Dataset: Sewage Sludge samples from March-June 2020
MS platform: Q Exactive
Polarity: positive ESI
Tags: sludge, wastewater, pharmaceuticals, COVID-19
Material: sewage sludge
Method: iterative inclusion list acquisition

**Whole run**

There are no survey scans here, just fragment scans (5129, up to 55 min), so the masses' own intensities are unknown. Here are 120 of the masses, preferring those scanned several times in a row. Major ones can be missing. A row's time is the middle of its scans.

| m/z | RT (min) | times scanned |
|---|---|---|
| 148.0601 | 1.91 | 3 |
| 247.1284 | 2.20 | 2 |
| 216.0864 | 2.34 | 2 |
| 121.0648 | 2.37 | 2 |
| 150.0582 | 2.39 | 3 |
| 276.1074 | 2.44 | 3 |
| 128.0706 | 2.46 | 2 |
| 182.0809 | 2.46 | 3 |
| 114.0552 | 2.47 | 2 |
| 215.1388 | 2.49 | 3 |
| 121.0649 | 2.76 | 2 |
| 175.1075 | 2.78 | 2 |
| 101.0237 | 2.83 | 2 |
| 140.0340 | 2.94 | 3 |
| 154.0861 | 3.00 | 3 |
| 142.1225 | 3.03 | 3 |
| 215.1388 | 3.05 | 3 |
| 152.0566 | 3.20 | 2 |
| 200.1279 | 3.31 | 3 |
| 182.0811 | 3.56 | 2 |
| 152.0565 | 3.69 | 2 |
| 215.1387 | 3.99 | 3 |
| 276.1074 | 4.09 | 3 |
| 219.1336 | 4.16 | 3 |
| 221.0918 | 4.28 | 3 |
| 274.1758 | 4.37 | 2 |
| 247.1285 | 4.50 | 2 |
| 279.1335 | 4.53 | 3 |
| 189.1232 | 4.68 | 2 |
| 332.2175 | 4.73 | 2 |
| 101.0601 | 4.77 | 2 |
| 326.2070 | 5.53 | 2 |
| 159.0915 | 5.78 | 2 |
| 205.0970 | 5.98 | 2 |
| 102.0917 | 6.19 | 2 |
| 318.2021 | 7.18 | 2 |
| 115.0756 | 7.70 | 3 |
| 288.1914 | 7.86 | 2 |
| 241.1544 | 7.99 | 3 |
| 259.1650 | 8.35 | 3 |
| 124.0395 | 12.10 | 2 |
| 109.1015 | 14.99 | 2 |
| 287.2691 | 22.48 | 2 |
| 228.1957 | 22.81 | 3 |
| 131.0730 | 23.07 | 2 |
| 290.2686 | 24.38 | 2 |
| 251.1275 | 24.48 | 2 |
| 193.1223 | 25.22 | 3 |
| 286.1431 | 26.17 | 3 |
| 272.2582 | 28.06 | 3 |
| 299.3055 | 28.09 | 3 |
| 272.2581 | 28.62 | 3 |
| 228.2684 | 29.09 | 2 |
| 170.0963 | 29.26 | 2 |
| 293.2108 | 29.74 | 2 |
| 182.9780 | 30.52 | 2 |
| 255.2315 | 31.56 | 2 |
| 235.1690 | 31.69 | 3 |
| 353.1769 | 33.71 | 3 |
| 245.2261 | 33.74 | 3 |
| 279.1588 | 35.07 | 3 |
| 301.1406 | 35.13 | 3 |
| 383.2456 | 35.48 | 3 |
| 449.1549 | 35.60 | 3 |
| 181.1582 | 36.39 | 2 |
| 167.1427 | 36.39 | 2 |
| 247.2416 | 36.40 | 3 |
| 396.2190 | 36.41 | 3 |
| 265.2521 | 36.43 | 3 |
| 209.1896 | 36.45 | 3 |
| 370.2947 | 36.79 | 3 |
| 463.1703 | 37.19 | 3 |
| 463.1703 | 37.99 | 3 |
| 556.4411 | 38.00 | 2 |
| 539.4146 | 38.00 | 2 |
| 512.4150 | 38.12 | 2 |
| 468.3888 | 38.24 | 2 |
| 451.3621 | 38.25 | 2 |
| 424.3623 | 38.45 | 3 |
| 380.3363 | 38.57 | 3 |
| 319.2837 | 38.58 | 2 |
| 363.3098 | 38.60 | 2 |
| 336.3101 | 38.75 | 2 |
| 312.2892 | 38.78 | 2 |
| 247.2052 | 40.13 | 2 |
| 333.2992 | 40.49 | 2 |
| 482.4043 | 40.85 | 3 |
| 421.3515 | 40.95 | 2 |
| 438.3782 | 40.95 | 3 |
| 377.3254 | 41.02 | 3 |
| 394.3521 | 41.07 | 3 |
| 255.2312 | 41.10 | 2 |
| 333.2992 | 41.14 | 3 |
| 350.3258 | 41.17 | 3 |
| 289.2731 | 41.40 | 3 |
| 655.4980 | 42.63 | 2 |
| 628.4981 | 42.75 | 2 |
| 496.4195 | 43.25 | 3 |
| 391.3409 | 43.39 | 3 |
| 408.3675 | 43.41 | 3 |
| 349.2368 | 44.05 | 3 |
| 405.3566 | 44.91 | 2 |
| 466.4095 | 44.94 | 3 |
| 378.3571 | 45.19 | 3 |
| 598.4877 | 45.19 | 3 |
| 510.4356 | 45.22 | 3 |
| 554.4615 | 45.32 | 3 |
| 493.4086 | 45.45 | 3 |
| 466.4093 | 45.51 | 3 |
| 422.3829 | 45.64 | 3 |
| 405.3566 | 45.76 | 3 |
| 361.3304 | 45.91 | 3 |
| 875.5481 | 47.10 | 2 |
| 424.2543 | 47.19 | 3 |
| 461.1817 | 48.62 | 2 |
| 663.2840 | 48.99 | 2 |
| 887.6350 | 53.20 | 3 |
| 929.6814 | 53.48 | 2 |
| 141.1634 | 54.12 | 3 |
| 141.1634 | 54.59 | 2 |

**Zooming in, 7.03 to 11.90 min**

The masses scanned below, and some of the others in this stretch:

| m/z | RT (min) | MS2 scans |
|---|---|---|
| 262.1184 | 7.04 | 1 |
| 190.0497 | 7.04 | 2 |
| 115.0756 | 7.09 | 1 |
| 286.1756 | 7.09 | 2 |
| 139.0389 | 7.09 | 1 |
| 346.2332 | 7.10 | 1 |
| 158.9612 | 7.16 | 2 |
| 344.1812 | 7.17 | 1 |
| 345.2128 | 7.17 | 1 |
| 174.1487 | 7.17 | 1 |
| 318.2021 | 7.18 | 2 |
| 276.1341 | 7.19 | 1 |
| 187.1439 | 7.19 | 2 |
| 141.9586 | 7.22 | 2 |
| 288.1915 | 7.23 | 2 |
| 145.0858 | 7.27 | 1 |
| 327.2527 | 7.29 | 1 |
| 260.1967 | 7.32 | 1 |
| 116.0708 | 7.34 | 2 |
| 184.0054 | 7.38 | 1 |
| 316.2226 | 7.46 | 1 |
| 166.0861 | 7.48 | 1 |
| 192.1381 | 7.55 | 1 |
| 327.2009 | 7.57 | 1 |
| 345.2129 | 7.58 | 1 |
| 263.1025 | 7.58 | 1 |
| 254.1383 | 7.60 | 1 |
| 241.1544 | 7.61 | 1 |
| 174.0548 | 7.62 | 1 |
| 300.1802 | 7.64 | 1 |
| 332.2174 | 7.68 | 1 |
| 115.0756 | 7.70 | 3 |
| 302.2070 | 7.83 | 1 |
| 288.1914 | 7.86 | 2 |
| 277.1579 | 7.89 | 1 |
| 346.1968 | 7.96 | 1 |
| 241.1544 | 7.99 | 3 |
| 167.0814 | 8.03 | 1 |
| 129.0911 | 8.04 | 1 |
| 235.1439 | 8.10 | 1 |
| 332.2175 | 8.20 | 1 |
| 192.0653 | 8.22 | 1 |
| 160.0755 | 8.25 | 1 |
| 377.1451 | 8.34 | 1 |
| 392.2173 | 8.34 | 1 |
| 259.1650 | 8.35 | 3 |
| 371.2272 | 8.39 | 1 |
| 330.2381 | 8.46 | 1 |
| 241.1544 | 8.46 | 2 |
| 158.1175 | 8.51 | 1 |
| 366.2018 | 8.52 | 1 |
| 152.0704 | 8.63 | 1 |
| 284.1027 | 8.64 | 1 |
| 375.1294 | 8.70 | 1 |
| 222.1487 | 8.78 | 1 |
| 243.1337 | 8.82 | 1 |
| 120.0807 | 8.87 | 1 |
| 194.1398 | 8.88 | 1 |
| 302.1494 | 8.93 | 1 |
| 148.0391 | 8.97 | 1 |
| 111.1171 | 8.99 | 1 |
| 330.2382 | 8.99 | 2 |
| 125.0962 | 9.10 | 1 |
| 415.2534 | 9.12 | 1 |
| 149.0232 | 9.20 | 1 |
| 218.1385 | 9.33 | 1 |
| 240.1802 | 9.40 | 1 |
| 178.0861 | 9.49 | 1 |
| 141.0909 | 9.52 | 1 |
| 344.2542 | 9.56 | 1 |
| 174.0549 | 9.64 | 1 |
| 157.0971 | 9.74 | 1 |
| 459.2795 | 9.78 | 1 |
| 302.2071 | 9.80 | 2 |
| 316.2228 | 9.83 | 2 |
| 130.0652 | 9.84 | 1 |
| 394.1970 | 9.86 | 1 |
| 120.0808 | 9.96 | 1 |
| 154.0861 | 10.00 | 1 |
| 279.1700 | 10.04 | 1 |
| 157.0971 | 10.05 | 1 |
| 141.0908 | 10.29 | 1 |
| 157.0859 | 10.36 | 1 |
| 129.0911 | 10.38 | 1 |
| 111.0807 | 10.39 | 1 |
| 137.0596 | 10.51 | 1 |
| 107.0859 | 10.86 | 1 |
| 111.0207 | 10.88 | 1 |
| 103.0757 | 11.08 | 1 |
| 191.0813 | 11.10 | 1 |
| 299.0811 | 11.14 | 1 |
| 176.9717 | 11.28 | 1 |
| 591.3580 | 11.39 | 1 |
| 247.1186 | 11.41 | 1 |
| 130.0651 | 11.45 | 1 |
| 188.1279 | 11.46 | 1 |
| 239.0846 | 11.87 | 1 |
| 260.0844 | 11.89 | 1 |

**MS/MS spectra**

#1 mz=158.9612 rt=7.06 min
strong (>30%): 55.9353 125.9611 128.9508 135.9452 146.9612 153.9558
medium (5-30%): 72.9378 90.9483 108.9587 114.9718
Likely inorganic or metal-containing ion. Estimated probability 0.80.

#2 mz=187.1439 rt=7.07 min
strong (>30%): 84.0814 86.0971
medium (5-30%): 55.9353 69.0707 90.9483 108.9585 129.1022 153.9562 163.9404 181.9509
Ion formula C9H19N2O2+; adduct and structure open. Estimated probability 0.98.
Fragment ions: 69.0707 = C5H9+; 84.0814 = C5H10N+; 86.0971 = C5H12N+; 129.1022 = C6H13N2O+ (C3H6O lost)
Structure candidates for C9H18N2O2 [M+H]+, most likely first: CC(=O)CC(=O)NCCCCCN (in silico) 0.13; prop-2-enyl N-(5-aminopentyl)carbamate, C=CCOC(=O)NCCCCCN 0.03; not listed 0.84

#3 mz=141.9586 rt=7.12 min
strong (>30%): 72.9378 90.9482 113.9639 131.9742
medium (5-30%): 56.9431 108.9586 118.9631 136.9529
Likely inorganic or metal-containing ion. Estimated probability 0.80.

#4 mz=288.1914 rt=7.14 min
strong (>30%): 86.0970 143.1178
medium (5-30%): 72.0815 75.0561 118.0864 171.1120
Likely formula C13H25N3O4 ([M+H]+, ion C13H26N3O4+). Estimated probability 0.98.
Fragment ions: 72.0815 = C4H10N+; 75.0561 = C2H7N2O+; 86.0970 = C5H12N+; 118.0864 = C5H12NO2+; 143.1178 = C7H15N2O+
Structure candidates for C13H25N3O4 [M+H]+, most likely first: Gly-Ile-Val, CCC(C)C(NC(=O)CN)C(=O)NC(C(=O)O)C(C)C 0.23; Gly-Leu-Val, CC(C)CC(NC(=O)CN)C(=O)NC(C(=O)O)C(C)C 0.07; not listed 0.70

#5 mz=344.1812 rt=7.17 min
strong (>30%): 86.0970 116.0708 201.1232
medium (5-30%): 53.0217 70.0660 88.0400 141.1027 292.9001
[M+H]+ of C15H25N3O6; a weak lead is Asp-Ile-Pro, CCC(C)C(NC(=O)C(N)CC(=O)O)C(=O)N1CCCC1C(=O)O or something close to it. Estimated probability 0.58. Likely class: Carboxylic acids and derivatives.
Fragment ions: 70.0660 = C4H8N+; 86.0970 = C5H12N+; 88.0400 = C3H6NO2+; 116.0708 = C5H10NO2+; 141.1027 = C7H13N2O+; 201.1232 = C9H17N2O3+

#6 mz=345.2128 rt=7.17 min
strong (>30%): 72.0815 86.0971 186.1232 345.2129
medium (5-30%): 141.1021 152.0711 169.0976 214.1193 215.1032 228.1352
Likely formula C15H28N4O5 ([M+H]+, ion C15H29N4O5+). Estimated probability 0.88.
Fragment ions: 72.0815 = C4H10N+; 86.0971 = C5H12N+; 141.1021 = C7H13N2O+; 152.0711 = C8H10NO2+; 169.0976 = C8H13N2O2+; 214.1193 = C9H16N3O3+; 215.1032 = C9H15N2O4+; 228.1352 = C10H18N3O3+; 345.2129 = C15H29N4O5+ (precursor)
Structure candidates for C15H28N4O5 [M+H]+, most likely first: Val-Asn-Ile, CCC(C)C(NC(=O)C(CC(N)=O)NC(=O)C(N)C(C)C)C(=O)O 0.16; Val-Asn-Leu, CC(C)CC(NC(=O)C(CC(N)=O)NC(=O)C(N)C(C)C)C(=O)O 0.14; not listed 0.70

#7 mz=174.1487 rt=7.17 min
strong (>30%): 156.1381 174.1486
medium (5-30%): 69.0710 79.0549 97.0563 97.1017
Tentatively 6-(propylamino)hexanoic acid, CCCNCCCCCC(=O)O (C9H19NO2, [M+H]+). Estimated probability 0.65.
Fragment ions: 69.0710 = C5H9+; 79.0549 = C6H7+; 97.1017 = C7H13+ (C2H7NO2 lost); 156.1381 = C9H18NO+ (H2O lost); 174.1486 = C9H20NO2+ (precursor)
Structure candidates for C9H19NO2 [M+H]+, most likely first: 6-(propylamino)hexanoic acid, CCCNCCCCCC(=O)O 0.65; not listed 0.35

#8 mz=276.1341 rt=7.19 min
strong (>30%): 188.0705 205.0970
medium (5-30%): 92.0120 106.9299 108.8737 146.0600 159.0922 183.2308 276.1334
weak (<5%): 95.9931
[M+H]+ of C14H17N3O3; probably Alanyl-tryptophan, CC(N)C(=O)NC(Cc1c[nH]c2ccccc12)C(=O)O or a near isomer. Estimated probability 0.71. Likely class: Carboxylic acids and derivatives.
Fragment ions: 146.0600 = C9H8NO+; 159.0922 = C10H11N2+; 188.0705 = C11H10NO2+ (C3H8N2O lost); 205.0970 = C11H13N2O2+ (C3H5NO lost); 276.1334 = C14H18N3O3+ (precursor)

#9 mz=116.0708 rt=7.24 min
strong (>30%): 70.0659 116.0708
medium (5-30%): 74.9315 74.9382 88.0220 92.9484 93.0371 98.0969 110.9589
Ion formula C5H10NO2+; adduct and structure open. Estimated probability 0.99. Likely class: Carboxylic acids and derivatives. Possibly formed in the source.
Fragment ions: 70.0659 = C4H8N+ (CH2O2 lost); 116.0708 = C5H10NO2+ (precursor)

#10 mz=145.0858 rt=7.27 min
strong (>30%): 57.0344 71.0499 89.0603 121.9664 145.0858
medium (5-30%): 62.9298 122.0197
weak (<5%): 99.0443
Ion formula C7H13O3+; adduct and structure open. Estimated probability 1.00.
Fragment ions: 57.0344 = C3H5O+ (C4H8O2 lost); 71.0499 = C4H7O+ (C3H6O2 lost); 89.0603 = C4H9O2+ (C3H4O lost); 99.0443 = C5H7O2+ (C2H6O lost); 145.0858 = C7H13O3+ (precursor)
Structure candidates, most likely first: 1-butyrylglycerol, CCCC(=O)OCC(O)CO as [M+H-H2O]+ 0.21; 3-oxopropyl butanoate, CCCC(=O)OCCC=O as [M+H]+ 0.03; not listed 0.76

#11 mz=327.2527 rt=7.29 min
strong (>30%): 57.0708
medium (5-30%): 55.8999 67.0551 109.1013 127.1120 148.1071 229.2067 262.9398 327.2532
Best ion formula, uncertain: C19H35O4+.
Fragment ions: 57.0708 = C4H9+; 67.0551 = C5H7+; 109.1013 = C8H13+; 127.1120 = C8H15O+; 327.2532 = C19H35O4+ (precursor)

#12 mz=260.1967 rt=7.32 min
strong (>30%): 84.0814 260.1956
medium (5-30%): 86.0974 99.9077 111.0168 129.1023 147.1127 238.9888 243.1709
[M+H]+ of H-Lys-Leu-OH (C12H25N3O3); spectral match. CC(C)CC(NC(=O)C(N)CCCCN)C(=O)O Regioisomers cannot be ruled out by MS2. Class: Organic acids and derivatives / Carboxylic acids and derivatives.
Fragment ions: 84.0814 = C5H10N+; 86.0974 = C5H12N+; 129.1023 = C6H13N2O+; 147.1127 = C6H15N2O2+; 243.1709 = C12H23N2O3+ (NH3 lost); 260.1956 = C12H26N3O3+ (precursor)

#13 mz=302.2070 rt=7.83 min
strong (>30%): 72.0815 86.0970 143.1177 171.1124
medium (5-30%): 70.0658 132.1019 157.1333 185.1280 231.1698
Likely formula C14H27N3O4 ([M+H]+, ion C14H28N3O4+). Estimated probability 0.99.
Fragment ions: 70.0658 = C4H8N+; 72.0815 = C4H10N+; 86.0970 = C5H12N+; 132.1019 = C6H14NO2+; 143.1177 = C7H15N2O+; 157.1333 = C8H17N2O+; 171.1124 = C8H15N2O2+; 185.1280 = C9H17N2O2+
Structure candidates for C14H27N3O4 [M+H]+, most likely first: Ala-Val-Ile, CCC(C)C(NC(=O)C(NC(=O)C(C)N)C(C)C)C(=O)O 0.18; Ala-Val-Leu, CC(C)CC(NC(=O)C(NC(=O)C(C)N)C(C)C)C(=O)O 0.12; not listed 0.70

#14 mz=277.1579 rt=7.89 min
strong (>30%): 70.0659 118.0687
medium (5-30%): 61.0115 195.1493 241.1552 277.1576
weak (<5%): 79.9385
Likely formula C12H24N2O3S ([M+H]+, ion C12H25N2O3S+). Estimated probability 0.97. Likely class: Carboxylic acids and derivatives.
Fragment ions: 61.0115 = C2H5S+; 70.0659 = C4H8N+; 118.0687 = C5H12NS+; 195.1493 = C11H19N2O+; 241.1552 = C12H21N2O3+; 277.1576 = C12H25N2O3S+ (precursor)

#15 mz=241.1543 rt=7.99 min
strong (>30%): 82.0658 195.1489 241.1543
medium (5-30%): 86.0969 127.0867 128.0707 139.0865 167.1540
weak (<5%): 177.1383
Likely formula C12H20N2O3 ([M+H]+, ion C12H21N2O3+). Estimated probability 0.95. Likely class: Carboxylic acids and derivatives.
Fragment ions: 82.0658 = C5H8N+; 86.0969 = C5H12N+; 127.0867 = C6H11N2O+; 128.0707 = C6H10NO2+; 139.0865 = C7H11N2O+; 167.1540 = C10H19N2+ (C2H2O3 lost); 177.1383 = C11H17N2+ (CH2O2 + H2O lost); 195.1489 = C11H19N2O+ (CH2O2 lost); 241.1543 = C12H21N2O3+ (precursor)
Structure candidates for C12H20N2O3 [M+H]+, most likely first: CCC(C)C(NC(=O)C1=NCCCC1)C(=O)O (in silico) 0.13; CC(C)CC(NC(=O)C1=NCCCC1)C(=O)O (in silico) 0.05; CCC(C)C(NC(=O)C(C)=C1CNC1)C(=O)O 0.03; not listed 0.79

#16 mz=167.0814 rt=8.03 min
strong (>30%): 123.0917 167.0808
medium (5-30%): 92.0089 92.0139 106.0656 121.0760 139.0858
Likely formula C8H10N2O2 ([M+H]+, ion C8H11N2O2+). Estimated probability 0.96. Likely class: Diazines.
Fragment ions: 106.0656 = C7H8N+ (CH3NO2 lost); 121.0760 = C7H9N2+ (CH2O2 lost); 123.0917 = C7H11N2+ (CO2 lost); 167.0808 = C8H11N2O2+ (precursor)

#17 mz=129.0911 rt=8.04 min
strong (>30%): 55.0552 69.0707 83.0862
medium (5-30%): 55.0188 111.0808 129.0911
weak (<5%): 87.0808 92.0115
Likely formula C7H12O2 ([M+H]+, ion C7H13O2+). Estimated probability 0.94. Likely class: Lactones.
Fragment ions: 55.0188 = C3H3O+ (C4H10O lost); 55.0552 = C4H7+ (C3H6O2 lost); 69.0707 = C5H9+ (C2H4O2 lost); 83.0862 = C6H11+ (CH2O2 lost); 87.0808 = C5H11O+ (C2H2O lost); 111.0808 = C7H11O+ (H2O lost); 129.0911 = C7H13O2+ (precursor)
Structure candidates for C7H12O2 [M+H]+, most likely first: CCC1CCCC(=O)O1 0.04; 4-butan-2-yloxetan-2-one, CCC(C)C1CC(=O)O1 0.04; CC1CCC(=O)OC1C 0.04; not listed 0.88

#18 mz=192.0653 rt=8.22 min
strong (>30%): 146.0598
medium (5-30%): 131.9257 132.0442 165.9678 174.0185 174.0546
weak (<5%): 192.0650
Ion formula C10H10NO3+; adduct and structure open. This ion alone may not settle the call. Estimated probability 0.96.
Fragment ions: 132.0442 = C8H6NO+ (C2H4O2 lost); 146.0598 = C9H8NO+ (CH2O2 lost); 174.0546 = C10H8NO2+ (H2O lost); 192.0650 = C10H10NO3+ (precursor)

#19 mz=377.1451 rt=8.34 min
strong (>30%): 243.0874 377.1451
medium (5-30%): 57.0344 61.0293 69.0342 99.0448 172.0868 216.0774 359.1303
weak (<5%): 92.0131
[M+H]+, C17H20N4O6, Cc1cc2nc3c(O)nc(=O)nc-3n(CC(O)C(O)C(O)CO)c2cc1C, Riboflavin [level 2] Isomers are not excluded. Class: Organoheterocyclic compounds > Pteridines and derivatives.
Fragment ions: 57.0344 = C3H5O+; 61.0293 = C2H5O2+; 69.0342 = C4H5O+; 99.0448 = C5H7O2+; 172.0868 = C10H10N3+; 216.0774 = C11H10N3O2+; 377.1451 = C17H21N4O6+ (precursor)

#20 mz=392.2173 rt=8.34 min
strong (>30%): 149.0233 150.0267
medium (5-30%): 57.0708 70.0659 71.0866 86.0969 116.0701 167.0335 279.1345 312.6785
[M+H]+ of C20H29N3O5; a weak lead is Tyr-Leu-Pro, CC(C)CC(NC(=O)C(N)Cc1ccc(O)cc1)C(=O)N1CCCC1C(=O)O or something close to it. Estimated probability 0.51. Likely class: Carboxylic acids and derivatives.
Fragment ions: 57.0708 = C4H9+; 70.0659 = C4H8N+; 71.0866 = C5H11+; 86.0969 = C5H12N+; 116.0701 = C5H10NO2+; 149.0233 = C8H5O3+; 167.0335 = C8H7O4+; 279.1345 = C14H19N2O4+

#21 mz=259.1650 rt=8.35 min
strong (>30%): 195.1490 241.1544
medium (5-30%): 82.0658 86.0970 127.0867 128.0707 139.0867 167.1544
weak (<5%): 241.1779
Likely formula C12H22N2O4 ([M+H]+, ion C12H23N2O4+). Estimated probability 0.94. Likely class: Carboxylic acids and derivatives.
Fragment ions: 82.0658 = C5H8N+; 86.0970 = C5H12N+; 127.0867 = C6H11N2O+; 128.0707 = C6H10NO2+; 139.0867 = C7H11N2O+; 167.1544 = C10H19N2+ (C2H4O4 lost); 195.1490 = C11H19N2O+ (CH2O2 + H2O lost); 241.1544 = C12H21N2O3+ (H2O lost)

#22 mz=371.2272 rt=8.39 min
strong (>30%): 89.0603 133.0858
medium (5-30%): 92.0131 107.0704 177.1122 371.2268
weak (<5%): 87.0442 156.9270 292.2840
C16H34O9, seen as [M+H]+; assigned to Octaethylene glycol, OCCOCCOCCOCCOCCOCCOCCOCCO. Estimated probability 0.91. Likely class: Organooxygen compounds.
Fragment ions: 87.0442 = C4H7O2+; 89.0603 = C4H9O2+; 107.0704 = C4H11O3+; 133.0858 = C6H13O3+; 177.1122 = C8H17O4+; 371.2268 = C16H35O9+ (precursor)
Structure candidates for C16H34O9 [M+H]+, most likely first: Octaethylene glycol, OCCOCCOCCOCCOCCOCCOCCOCCO 0.91; not listed 0.09

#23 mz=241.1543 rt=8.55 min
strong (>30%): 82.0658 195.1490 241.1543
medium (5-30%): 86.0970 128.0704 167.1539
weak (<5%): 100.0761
Likely formula C12H20N2O3 ([M+H]+, ion C12H21N2O3+). Estimated probability 0.95. Likely class: Carboxylic acids and derivatives.
Fragment ions: 82.0658 = C5H8N+; 86.0970 = C5H12N+; 100.0761 = C5H10NO+; 128.0704 = C6H10NO2+; 167.1539 = C10H19N2+ (C2H2O3 lost); 195.1490 = C11H19N2O+ (CH2O2 lost); 241.1543 = C12H21N2O3+ (precursor)
Structure candidates for C12H20N2O3 [M+H]+, most likely first: CCC(C)C(NC(=O)C1=NCCCC1)C(=O)O (in silico) 0.13; CC(C)CC(NC(=O)C1=NCCCC1)C(=O)O (in silico) 0.05; CCC(C)C(NC(=O)C(C)=C1CNC1)C(=O)O 0.03; not listed 0.79

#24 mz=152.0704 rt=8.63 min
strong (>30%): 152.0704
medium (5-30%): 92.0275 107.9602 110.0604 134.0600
Likely formula C8H9NO2 ([M+H]+, ion C8H10NO2+). Estimated probability 0.94.
Fragment ions: 110.0604 = C6H8NO+ (C2H2O lost); 134.0600 = C8H8NO+ (H2O lost); 152.0704 = C8H10NO2+ (precursor)
Structure candidates for C8H9NO2 [M+H]+, most likely first: Acetaminophen, CC(=O)Nc1ccc(O)cc1 0.44; 3-Acetamidophenol, CC(=O)Nc1cccc(O)c1 0.04; 1,5,6,7-tetrahydrocyclopenta[b]pyridine-2,4-dione, O=C1CC(=O)C2=C(CCC2)N1 0.03; not listed 0.49

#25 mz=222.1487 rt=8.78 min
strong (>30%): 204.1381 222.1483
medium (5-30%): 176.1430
Ion formula C13H20NO2+; adduct and structure open. Estimated probability 0.99.
Fragment ions: 176.1430 = C12H18N+ (CH2O2 lost); 204.1381 = C13H18NO+ (H2O lost); 222.1483 = C13H20NO2+ (precursor)

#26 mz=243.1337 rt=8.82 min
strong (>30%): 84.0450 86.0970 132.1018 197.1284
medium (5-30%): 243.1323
Ion formula C11H19N2O4+; adduct and structure open. Estimated probability 1.00. Likely class: Carboxylic acids and derivatives.
Fragment ions: 84.0450 = C4H6NO+; 86.0970 = C5H12N+; 132.1018 = C6H14NO2+; 197.1284 = C10H17N2O2+ (CH2O2 lost); 243.1323 = C11H19N2O4+ (precursor)

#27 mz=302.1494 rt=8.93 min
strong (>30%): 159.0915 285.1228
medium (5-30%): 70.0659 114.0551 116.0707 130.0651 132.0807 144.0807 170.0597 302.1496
[M+H]+ of C16H19N3O3: trp-pro, NC(Cc1c[nH]c2ccccc12)C(=O)N1CCCC1C(=O)O, or an isomer much like it. Estimated probability 0.94. Likely class: Carboxylic acids and derivatives.
Fragment ions: 70.0659 = C4H8N+; 114.0551 = C5H8NO2+; 116.0707 = C5H10NO2+; 130.0651 = C9H8N+; 132.0807 = C9H10N+; 144.0807 = C10H10N+; 159.0915 = C10H11N2+; 170.0597 = C11H8NO+; 302.1496 = C16H20N3O3+ (precursor)

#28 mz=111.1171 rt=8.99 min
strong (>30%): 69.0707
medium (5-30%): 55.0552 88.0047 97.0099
Ion formula C8H15+; adduct and structure open. Estimated probability 1.00.
Fragment ions: 55.0552 = C4H7+ (C4H8 lost); 69.0707 = C5H9+ (C3H6 lost)

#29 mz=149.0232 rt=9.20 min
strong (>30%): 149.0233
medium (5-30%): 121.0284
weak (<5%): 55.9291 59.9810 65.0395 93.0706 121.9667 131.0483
Ion formula C8H5O3+; adduct and structure open. Estimated probability 0.99.
Fragment ions: 65.0395 = C5H5+ (C3O3 lost); 121.0284 = C7H5O2+ (CO lost); 149.0233 = C8H5O3+ (precursor)

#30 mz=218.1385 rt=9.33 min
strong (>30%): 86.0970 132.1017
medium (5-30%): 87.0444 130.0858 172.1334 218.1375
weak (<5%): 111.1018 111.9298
Ion formula C10H20NO4+; adduct and structure open. Estimated probability 1.00. Likely class: Carboxylic acids and derivatives.
Fragment ions: 86.0970 = C5H12N+; 87.0444 = C4H7O2+; 130.0858 = C6H12NO2+ (C4H8O2 lost); 132.1017 = C6H14NO2+ (C4H6O2 lost); 172.1334 = C9H18NO2+ (CH2O2 lost); 218.1375 = C10H20NO4+ (precursor)

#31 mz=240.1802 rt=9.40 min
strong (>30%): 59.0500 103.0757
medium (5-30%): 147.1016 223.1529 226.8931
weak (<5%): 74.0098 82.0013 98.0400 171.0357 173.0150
C10H22O5, seen as [M+NH4]+; assigned to Tetraglyme, COCCOCCOCCOCCOC. Estimated probability 0.98. Likely class: Organooxygen compounds.
Fragment ions: 59.0500 = C3H7O+; 103.0757 = C5H11O2+; 147.1016 = C7H15O3+
Structure candidates for C10H22O5 [M+NH4]+, most likely first: Tetraglyme, COCCOCCOCCOCCOC 0.98; not listed 0.02

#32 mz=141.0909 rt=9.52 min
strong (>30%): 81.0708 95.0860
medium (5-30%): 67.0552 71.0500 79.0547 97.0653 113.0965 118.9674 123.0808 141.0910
Ion formula C8H13O2+; adduct and structure open. Estimated probability 1.00.
Fragment ions: 67.0552 = C5H7+ (C3H6O2 lost); 71.0500 = C4H7O+ (C4H6O lost); 79.0547 = C6H7+ (C2H6O2 lost); 81.0708 = C6H9+ (C2H4O2 lost); 95.0860 = C7H11+ (CH2O2 lost); 97.0653 = C6H9O+ (C2H4O lost); 113.0965 = C7H13O+ (CO lost); 123.0808 = C8H11O+ (H2O lost); 141.0910 = C8H13O2+ (precursor)
Structure candidates, most likely first: 5-Oxooctanoic acid, CCCC(=O)CCCC(=O)O as [M+H-H2O]+ 0.09; 4-methyl-5-propyl-3H-furan-2-one, CCCC1=C(C)CC(=O)O1 as [M+H]+ 0.04; 2,2,4,4-Tetramethylcyclobutanedione, CC1(C)C(=O)C(C)(C)C1=O as [M+H]+ 0.04; not listed 0.83

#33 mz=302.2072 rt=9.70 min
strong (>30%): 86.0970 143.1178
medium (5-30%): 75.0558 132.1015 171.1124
Likely formula C14H27N3O4 ([M+H]+, ion C14H28N3O4+). Estimated probability 0.99.
Fragment ions: 75.0558 = C2H7N2O+; 86.0970 = C5H12N+; 132.1015 = C6H14NO2+; 143.1178 = C7H15N2O+; 171.1124 = C8H15N2O2+
Structure candidates for C14H27N3O4 [M+H]+, most likely first: Gly-Ile-Ile, CCC(C)C(NC(=O)C(NC(=O)CN)C(C)CC)C(=O)O 0.17; Gly-Leu-Ile, CCC(C)C(NC(=O)C(CC(C)C)NC(=O)CN)C(=O)O 0.05; Gly-Ile-Leu, CCC(C)C(NC(=O)CN)C(=O)NC(CC(C)C)C(=O)O 0.04; not listed 0.74

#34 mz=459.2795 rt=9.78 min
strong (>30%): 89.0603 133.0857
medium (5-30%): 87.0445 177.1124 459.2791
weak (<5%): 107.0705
C20H42O11, seen as [M+H]+; assigned to decaethylene glycol, OCCOCCOCCOCCOCCOCCOCCOCCOCCOCCO. Estimated probability 0.91. Likely class: Organooxygen compounds.
Fragment ions: 87.0445 = C4H7O2+; 89.0603 = C4H9O2+; 107.0705 = C4H11O3+; 133.0857 = C6H13O3+; 177.1124 = C8H17O4+; 459.2791 = C20H43O11+ (precursor)
Structure candidates for C20H42O11 [M+H]+, most likely first: decaethylene glycol, OCCOCCOCCOCCOCCOCCOCCOCCOCCOCCO 0.91; not listed 0.09

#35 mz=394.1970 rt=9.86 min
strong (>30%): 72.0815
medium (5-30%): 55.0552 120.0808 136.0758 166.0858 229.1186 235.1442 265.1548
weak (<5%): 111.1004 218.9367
Likely formula C19H27N3O6 ([M+H]+, ion C19H28N3O6+). Estimated probability 0.99.
Fragment ions: 55.0552 = C4H7+; 72.0815 = C4H10N+; 120.0808 = C8H10N+; 136.0758 = C8H10NO+; 166.0858 = C9H12NO2+; 229.1186 = C10H17N2O4+; 235.1442 = C13H19N2O2+; 265.1548 = C14H21N2O3+
Structure candidates for C19H27N3O6 [M+H]+, most likely first: Glu-Val-Phe, CC(C)C(NC(=O)C(N)CCC(=O)O)C(=O)NC(Cc1ccccc1)C(=O)O 0.10; CC(C)C(NC(=O)CCC(N)C(=O)O)C(=O)NC(Cc1ccccc1)C(=O)O (in silico) 0.10; Val-Phe-Glu, CC(C)C(N)C(=O)NC(Cc1ccccc1)C(=O)NC(CCC(=O)O)C(=O)O 0.04; Val-Glu-Phe, CC(C)C(N)C(=O)NC(CCC(=O)O)C(=O)NC(Cc1ccccc1)C(=O)O 0.04; not listed 0.72

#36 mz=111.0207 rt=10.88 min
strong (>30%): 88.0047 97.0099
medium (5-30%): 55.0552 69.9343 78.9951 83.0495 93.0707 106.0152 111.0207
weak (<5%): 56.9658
Unknown.

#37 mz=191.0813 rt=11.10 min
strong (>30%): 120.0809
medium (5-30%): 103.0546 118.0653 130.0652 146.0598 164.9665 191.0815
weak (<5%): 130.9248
Ion formula C10H11N2O2+; adduct and structure open. Estimated probability 1.00.
Fragment ions: 103.0546 = C8H7+ (C2H4N2O2 lost); 118.0653 = C8H8N+ (C2H3NO2 lost); 120.0809 = C8H10N+ (C2HNO2 lost); 130.0652 = C9H8N+ (CH3NO2 lost); 146.0598 = C9H8NO+ (CH3NO lost); 191.0815 = C10H11N2O2+ (precursor)

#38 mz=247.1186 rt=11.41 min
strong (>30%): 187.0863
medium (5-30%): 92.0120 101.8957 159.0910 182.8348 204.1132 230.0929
Likely formula C12H14N4O2 ([M+H]+, ion C12H15N4O2+). Estimated probability 0.98.
Fragment ions: 187.0863 = C11H11N2O+ (CH4N2O lost); 204.1132 = C11H14N3O+ (HNCO lost); 230.0929 = C12H12N3O2+ (NH3 lost)

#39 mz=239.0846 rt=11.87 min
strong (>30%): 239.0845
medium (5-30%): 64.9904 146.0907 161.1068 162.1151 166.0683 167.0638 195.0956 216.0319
Ion formula C11H15N2O2S+; adduct and structure open. Estimated probability 0.96.
Fragment ions: 162.1151 = C10H14N2+•; 166.0683 = C9H12NS+ (C2H3NO2 lost); 167.0638 = C8H11N2S+ (C3H4O2 lost); 195.0956 = C10H15N2S+ (CO2 lost); 239.0845 = C11H15N2O2S+ (precursor)

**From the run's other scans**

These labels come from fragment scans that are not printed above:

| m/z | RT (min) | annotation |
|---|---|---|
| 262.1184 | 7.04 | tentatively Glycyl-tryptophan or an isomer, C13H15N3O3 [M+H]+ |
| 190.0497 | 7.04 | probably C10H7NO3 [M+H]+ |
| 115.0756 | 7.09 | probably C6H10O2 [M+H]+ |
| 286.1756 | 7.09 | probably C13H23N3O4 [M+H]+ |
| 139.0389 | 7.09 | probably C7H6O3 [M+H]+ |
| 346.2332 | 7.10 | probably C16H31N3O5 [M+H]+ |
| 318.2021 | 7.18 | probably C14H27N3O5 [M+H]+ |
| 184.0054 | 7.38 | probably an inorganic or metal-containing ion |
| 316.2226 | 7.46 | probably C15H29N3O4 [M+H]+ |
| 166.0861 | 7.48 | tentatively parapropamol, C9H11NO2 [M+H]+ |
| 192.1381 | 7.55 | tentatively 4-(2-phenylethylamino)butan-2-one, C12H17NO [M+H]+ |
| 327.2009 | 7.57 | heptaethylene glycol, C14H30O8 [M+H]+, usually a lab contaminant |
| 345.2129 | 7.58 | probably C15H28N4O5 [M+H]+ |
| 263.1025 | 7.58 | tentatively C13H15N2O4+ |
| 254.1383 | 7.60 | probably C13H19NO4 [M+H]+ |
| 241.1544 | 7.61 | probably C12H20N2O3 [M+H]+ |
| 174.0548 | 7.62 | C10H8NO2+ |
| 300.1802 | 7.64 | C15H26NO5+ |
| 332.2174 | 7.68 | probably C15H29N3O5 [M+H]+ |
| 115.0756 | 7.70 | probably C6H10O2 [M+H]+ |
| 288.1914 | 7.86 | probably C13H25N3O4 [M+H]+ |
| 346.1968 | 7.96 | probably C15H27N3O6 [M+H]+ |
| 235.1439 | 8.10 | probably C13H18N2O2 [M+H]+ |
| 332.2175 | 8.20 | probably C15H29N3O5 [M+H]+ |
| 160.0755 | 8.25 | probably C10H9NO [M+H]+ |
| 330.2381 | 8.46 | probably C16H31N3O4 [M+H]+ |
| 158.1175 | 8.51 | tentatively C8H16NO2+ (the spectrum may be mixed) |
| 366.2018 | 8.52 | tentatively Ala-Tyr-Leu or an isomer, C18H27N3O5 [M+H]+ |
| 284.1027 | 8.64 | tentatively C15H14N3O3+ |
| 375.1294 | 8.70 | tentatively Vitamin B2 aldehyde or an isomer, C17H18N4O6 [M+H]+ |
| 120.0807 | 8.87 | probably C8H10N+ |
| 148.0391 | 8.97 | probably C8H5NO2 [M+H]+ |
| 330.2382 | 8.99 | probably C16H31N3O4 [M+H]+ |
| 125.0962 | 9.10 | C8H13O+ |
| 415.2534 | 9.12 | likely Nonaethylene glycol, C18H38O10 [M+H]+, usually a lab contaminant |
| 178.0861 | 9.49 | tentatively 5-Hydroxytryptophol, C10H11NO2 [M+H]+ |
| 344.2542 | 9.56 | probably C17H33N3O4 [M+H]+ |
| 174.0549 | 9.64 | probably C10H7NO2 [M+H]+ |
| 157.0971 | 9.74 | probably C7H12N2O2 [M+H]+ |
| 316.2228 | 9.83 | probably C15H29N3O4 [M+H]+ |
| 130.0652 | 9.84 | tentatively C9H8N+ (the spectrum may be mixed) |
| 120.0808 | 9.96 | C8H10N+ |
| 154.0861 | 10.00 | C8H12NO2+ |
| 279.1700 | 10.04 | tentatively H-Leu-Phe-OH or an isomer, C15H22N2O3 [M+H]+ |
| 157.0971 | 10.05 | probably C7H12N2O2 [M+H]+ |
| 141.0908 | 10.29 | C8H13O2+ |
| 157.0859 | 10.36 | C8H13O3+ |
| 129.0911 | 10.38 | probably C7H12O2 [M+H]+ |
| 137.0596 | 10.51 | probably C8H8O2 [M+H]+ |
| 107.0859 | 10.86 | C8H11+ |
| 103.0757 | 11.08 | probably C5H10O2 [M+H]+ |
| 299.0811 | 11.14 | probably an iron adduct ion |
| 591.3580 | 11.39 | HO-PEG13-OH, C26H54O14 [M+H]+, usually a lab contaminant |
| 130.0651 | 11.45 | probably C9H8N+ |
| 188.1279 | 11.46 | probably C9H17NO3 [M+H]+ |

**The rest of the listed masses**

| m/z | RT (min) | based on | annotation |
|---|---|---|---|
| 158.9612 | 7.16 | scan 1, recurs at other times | probably an inorganic or metal-containing ion (perhaps background, or a peak's tail) |
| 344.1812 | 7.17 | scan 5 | tentatively Asp-Ile-Pro or an isomer, C15H25N3O6 [M+H]+ |
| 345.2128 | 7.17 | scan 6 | probably C15H28N4O5 [M+H]+ |
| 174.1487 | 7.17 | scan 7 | tentatively 6-(propylamino)hexanoic acid, C9H19NO2 [M+H]+ |
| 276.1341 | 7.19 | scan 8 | likely Alanyl-tryptophan or an isomer, C14H17N3O3 [M+H]+ |
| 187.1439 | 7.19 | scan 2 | C9H19N2O2+ |
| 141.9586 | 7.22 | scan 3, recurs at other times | probably an inorganic or metal-containing ion (perhaps background, or a peak's tail) |
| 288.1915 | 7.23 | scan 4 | probably C13H25N3O4 [M+H]+ |
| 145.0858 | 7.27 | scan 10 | C7H13O3+ |
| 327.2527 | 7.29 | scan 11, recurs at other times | tentatively C19H35O4+ (perhaps background, or a peak's tail) |
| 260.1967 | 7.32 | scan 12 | putatively H-Lys-Leu-OH or an isomer, C12H25N3O3 [M+H]+ |
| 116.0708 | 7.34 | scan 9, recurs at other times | C5H10NO2+ (perhaps background, or a peak's tail) |
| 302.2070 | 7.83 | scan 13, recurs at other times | probably C14H27N3O4 [M+H]+ (perhaps background, or a peak's tail) |
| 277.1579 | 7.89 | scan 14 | probably C12H24N2O3S [M+H]+ |
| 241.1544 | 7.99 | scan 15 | probably C12H20N2O3 [M+H]+ |
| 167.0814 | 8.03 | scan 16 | probably C8H10N2O2 [M+H]+ |
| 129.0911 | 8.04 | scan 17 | probably C7H12O2 [M+H]+ |
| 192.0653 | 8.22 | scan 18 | probably C10H10NO3+ |
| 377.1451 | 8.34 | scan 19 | putatively Riboflavin, C17H20N4O6 [M+H]+ |
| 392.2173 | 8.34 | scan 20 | tentatively Tyr-Leu-Pro or an isomer, C20H29N3O5 [M+H]+ |
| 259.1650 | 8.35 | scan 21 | probably C12H22N2O4 [M+H]+ |
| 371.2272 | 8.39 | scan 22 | Octaethylene glycol, C16H34O9 [M+H]+, usually a lab contaminant |
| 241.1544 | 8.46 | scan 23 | probably C12H20N2O3 [M+H]+ |
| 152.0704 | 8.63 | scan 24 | probably C8H9NO2 [M+H]+ |
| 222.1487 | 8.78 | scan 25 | C13H20NO2+ |
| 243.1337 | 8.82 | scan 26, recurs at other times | C11H19N2O4+ (perhaps background, or a peak's tail) |
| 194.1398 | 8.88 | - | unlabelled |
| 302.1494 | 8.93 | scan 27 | trp-pro or an isomer, C16H19N3O3 [M+H]+ |
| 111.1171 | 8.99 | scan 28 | C8H15+ |
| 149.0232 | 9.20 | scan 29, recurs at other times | C8H5O3+ (perhaps background, or a peak's tail) |
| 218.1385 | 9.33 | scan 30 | C10H20NO4+ |
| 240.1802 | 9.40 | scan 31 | Tetraglyme, C10H22O5 [M+NH4]+, usually a lab contaminant |
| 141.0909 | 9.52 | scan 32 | C8H13O2+ |
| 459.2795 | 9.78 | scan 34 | decaethylene glycol, C20H42O11 [M+H]+, usually a lab contaminant |
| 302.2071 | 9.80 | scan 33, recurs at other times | probably C14H27N3O4 [M+H]+ (perhaps background, or a peak's tail) |
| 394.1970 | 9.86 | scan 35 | probably C19H27N3O6 [M+H]+ |
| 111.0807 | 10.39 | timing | probably [M+H-H2O]+ of the molecule that gives 129.0911 (C7H12O2) |
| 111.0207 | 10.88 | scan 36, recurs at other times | unlabelled (perhaps background, or a peak's tail) |
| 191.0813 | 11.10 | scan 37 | C10H11N2O2+ |
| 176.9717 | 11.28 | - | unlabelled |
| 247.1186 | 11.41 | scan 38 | probably C12H14N4O2 [M+H]+ |
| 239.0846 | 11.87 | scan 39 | C11H15N2O2S+ |
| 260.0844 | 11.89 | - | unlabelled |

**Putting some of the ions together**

- At 10.38 min, 2 masses probably come from one molecule, C7H12O2: 129.0911 [M+H]+ and 111.0807 [M+H-H2O]+.